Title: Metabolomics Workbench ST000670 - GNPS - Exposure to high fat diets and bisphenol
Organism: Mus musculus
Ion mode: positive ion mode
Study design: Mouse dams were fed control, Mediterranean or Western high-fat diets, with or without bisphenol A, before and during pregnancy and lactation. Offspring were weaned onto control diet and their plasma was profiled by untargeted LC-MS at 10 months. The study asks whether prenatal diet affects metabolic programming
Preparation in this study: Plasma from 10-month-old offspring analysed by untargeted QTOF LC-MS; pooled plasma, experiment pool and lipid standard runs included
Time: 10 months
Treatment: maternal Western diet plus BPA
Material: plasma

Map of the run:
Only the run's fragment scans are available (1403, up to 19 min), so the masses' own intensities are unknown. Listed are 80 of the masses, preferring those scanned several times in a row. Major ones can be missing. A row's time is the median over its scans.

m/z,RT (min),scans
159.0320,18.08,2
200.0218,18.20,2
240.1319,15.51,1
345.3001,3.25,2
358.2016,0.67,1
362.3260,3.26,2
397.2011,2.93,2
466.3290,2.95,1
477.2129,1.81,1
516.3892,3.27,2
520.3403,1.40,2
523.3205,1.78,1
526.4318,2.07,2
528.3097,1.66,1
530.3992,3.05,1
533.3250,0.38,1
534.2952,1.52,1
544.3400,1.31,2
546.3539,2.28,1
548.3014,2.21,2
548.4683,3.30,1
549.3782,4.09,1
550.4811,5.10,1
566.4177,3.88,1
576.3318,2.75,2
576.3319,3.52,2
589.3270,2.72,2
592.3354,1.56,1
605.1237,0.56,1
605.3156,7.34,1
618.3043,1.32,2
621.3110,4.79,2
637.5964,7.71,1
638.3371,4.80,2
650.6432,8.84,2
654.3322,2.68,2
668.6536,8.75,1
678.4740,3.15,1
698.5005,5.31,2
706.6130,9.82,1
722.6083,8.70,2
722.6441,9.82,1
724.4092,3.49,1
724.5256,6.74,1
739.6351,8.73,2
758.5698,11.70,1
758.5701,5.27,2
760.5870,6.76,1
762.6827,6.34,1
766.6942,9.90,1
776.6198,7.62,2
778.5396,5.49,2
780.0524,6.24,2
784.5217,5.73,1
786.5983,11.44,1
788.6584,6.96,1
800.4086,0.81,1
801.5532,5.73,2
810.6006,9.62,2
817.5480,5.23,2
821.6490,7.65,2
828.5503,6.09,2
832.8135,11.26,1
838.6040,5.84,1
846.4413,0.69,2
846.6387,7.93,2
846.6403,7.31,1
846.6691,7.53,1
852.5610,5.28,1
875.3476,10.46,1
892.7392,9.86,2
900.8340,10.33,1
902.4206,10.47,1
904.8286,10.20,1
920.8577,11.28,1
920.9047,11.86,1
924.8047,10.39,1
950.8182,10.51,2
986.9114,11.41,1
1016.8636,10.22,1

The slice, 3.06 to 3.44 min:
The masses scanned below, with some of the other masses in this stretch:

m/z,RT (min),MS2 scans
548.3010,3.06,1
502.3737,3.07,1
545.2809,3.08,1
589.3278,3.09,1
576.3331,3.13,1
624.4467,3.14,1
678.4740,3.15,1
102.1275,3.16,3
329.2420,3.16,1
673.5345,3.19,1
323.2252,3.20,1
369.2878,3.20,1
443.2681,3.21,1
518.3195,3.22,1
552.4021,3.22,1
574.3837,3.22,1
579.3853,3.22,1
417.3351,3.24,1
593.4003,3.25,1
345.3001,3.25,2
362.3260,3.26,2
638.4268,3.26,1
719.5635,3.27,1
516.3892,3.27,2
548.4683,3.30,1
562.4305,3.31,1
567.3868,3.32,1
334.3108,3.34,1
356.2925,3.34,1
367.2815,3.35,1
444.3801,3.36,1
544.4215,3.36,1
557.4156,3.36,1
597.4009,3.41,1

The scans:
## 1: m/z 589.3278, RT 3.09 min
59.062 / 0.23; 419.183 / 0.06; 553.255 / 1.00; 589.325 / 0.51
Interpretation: Tentative composition C35H45N2O6+. This ion alone may not settle the call. Some main peaks are unassigned, so the spectrum may be mixed.

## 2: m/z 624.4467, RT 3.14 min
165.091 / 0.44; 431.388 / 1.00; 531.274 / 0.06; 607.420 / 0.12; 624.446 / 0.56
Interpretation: Ion C35H62NO8+, likely [M+NH4]+ of C35H58O8; structure open. (p = 1.00). Class: Prenol lipids.
Peaks: 165.091 C10H13O2+; 431.388 C29H51O2+; 607.420 C35H59O8+ (NH3 lost); 624.446 C35H62NO8+ precursor
Possible structures for C35H58O8 [M+NH4]+ (probability): 0.23 Cc1c(C)c2c(c(C)c1OC1OC(C(=O)O)C(O)C(O)C1O)CCC(C)(CCCC(C)CCCC(C)CCCC(C)C)O2 (in silico); 0.77 other

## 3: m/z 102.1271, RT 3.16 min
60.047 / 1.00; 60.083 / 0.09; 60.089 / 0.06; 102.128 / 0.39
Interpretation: Tentative composition C6H16N+. Some main peaks are unassigned, so the spectrum may be mixed.

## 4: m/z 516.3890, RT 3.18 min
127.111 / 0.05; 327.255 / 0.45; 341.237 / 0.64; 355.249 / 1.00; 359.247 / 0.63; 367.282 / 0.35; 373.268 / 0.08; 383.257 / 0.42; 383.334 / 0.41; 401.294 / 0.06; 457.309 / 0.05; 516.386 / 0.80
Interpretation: Tentative composition C28H54NO7+.
Peaks: 127.111 C8H15O+; 327.255 C19H35O4+; 355.249 C20H35O5+; 367.282 C22H39O4+; 383.334 C27H43O+; 516.386 C28H54NO7+ precursor

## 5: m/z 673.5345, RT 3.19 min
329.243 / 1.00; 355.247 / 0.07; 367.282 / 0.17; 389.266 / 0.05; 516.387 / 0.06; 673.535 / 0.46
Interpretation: Candidate ion formulas, none certain: C37H73N2O8+ 0.13.

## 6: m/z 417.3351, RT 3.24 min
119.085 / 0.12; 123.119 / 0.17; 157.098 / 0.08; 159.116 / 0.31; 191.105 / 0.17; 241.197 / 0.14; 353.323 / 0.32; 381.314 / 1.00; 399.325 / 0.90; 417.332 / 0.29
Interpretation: Ion C27H45O3+, likely [M+H]+ of C27H44O3; structure open. (p = 0.79).
Peaks: 119.085 C9H11+; 159.116 C12H15+; 241.197 C18H25+; 353.323 C26H41+ (CH2O2 + H2O lost); 381.314 C27H41O+ (2 H2O lost); 399.325 C27H43O2+ (H2O lost); 417.332 C27H45O3+ precursor
Possible structures for C27H44O3 [M+H]+ (probability): 0.06 DHCEO, CC(C)CCCC(C)C1CCC2C3=CC(=O)C4(O)CC(O)CCC4(C)C3CCC21C; 0.06 CC(C)CCCC(C)C1CCC2C3CC(=O)C4CC(=O)C(O)CC4(C)C3CCC12C; 0.06 CC(C)CCCC(C)C1CCC2C3C(=O)C(=O)C4CC(O)CCC4(C)C3CCC12C; 0.05 2,22,25-trideoxyecdysone, CC(C)CCCC(C)C1CCC2(O)C3=CC(=O)C4CC(O)CCC4(C)C3CCC12C; 0.77 other

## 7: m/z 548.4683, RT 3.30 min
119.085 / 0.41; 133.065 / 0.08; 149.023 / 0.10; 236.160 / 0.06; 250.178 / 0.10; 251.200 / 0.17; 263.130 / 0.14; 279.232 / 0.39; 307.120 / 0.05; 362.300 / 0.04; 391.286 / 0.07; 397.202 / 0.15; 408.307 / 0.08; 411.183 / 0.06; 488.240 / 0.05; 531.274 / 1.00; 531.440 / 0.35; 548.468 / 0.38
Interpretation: Losses from the precursor: NH3 to 531.440. By mass alone: 119.085 C9H11+.

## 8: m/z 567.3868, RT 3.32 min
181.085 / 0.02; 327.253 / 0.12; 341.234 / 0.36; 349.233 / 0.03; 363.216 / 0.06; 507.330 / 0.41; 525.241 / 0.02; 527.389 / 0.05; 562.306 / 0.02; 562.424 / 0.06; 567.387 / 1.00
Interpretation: Candidate ion formulas, none certain: C30H56NaO8+ 0.15.

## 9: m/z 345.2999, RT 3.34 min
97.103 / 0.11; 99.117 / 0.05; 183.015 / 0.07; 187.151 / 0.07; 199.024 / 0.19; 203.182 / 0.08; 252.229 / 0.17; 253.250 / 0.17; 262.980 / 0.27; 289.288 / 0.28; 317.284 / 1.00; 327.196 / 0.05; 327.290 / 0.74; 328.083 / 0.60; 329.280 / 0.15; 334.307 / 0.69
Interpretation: Ion formula C20H41O4+; adduct and structure open. Some main peaks are unassigned, so the spectrum may be mixed.

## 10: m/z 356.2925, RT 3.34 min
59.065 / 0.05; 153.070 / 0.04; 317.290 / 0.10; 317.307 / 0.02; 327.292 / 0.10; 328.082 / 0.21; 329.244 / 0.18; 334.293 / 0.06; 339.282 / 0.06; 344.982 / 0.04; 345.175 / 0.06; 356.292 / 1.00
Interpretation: Ion formula C22H39NNaO+; adduct and structure open. This ion alone may not settle the call.

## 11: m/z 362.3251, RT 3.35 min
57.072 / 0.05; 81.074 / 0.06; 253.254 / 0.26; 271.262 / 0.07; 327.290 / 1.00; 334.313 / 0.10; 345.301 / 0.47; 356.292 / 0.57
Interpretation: Tentative composition C20H44NO4+. This ion alone may not settle the call. (p = 0.58).
Peaks: 253.254 C17H33O+; 271.262 C17H35O2+ (C3H9NO2 lost); 327.290 C20H39O3+ (H2O + NH3 lost); 345.301 C20H41O4+ (NH3 lost)

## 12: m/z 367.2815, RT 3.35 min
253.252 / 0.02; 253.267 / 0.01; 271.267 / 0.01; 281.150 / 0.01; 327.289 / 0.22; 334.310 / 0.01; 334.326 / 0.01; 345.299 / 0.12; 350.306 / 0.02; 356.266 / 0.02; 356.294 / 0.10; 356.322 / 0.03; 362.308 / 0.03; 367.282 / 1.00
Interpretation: Ion formula C20H40NaO4+; adduct and structure open. This ion alone may not settle the call.

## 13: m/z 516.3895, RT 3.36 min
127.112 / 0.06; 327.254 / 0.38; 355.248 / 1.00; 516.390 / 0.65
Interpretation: Tentative composition C28H54NO7+.
Peaks: 127.112 C8H15O+; 327.254 C19H35O4+; 355.248 C20H35O5+; 516.390 C28H54NO7+ precursor

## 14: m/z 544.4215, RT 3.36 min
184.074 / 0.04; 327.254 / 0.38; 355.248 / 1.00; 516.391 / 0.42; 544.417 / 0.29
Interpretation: Losses from the precursor: C2H4 to 516.391. Candidate ion formulas, none certain: C30H58NO7+ 0.73. If C30H58NO7+: fragments: 516.391 C28H54NO7+, 355.248 C20H35O5+, 327.254 C19H35O4+.

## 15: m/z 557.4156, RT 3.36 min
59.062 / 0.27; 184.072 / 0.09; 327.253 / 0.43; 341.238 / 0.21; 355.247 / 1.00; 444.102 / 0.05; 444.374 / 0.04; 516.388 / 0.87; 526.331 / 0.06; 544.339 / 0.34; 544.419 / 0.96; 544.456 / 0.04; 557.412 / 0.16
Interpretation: Ion formula C30H57N2O7+; adduct and structure open. This ion alone may not settle the call. (p = 0.96).
Peaks: 327.253 C19H35O4+; 355.247 C20H35O5+; 516.388 C28H54NO7+ (C2H3N lost); 557.412 C30H57N2O7+ precursor

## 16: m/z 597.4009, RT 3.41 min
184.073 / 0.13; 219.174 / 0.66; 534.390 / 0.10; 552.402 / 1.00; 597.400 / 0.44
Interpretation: Tentative composition C34H53N4O5+. This ion alone may not settle the call. (p = 0.60).
Peaks: 219.174 C15H23O+; 552.402 C33H52N4O3+•; 597.400 C34H53N4O5+ precursor

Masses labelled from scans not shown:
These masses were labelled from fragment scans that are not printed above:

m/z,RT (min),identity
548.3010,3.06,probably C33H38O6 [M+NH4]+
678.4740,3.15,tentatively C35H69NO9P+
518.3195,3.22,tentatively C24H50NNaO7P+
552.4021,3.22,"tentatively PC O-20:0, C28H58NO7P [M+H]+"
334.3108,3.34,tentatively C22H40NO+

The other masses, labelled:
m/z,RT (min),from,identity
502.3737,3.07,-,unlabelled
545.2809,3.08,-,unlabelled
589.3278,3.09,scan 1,tentatively C35H45N2O6+ (the spectrum may be mixed)
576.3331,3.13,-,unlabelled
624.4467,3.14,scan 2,probably C35H58O8 [M+NH4]+
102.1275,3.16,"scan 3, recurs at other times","tentatively C6H16N+ (the spectrum may be mixed) (perhaps background, or a peak's tail)"
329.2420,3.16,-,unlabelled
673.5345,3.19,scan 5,unlabelled
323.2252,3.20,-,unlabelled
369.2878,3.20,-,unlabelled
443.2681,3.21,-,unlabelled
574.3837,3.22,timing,probably [M+Na]+ of the molecule that gives 552.4021 (tentatively PC O-20:0)
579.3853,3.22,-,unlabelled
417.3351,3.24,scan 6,probably C27H44O3 [M+H]+
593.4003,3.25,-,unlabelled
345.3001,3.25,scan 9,probably C20H41O4+ (the spectrum may be mixed)
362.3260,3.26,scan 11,tentatively C20H44NO4+
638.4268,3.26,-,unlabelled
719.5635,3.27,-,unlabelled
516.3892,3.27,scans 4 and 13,tentatively C28H54NO7+
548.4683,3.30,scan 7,unlabelled
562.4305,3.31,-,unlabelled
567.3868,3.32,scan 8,unlabelled
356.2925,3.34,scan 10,probably C22H39NNaO+
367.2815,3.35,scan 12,probably C20H40NaO4+
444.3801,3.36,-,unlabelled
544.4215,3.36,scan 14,unlabelled
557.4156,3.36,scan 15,probably C30H57N2O7+
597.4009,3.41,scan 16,tentatively C34H53N4O5+

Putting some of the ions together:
- At 3.22 min, 2 masses probably come from one molecule, tentatively PC O-20:0 (C28H58NO7P): 552.4021 [M+H]+ and 574.3837 [M+Na]+.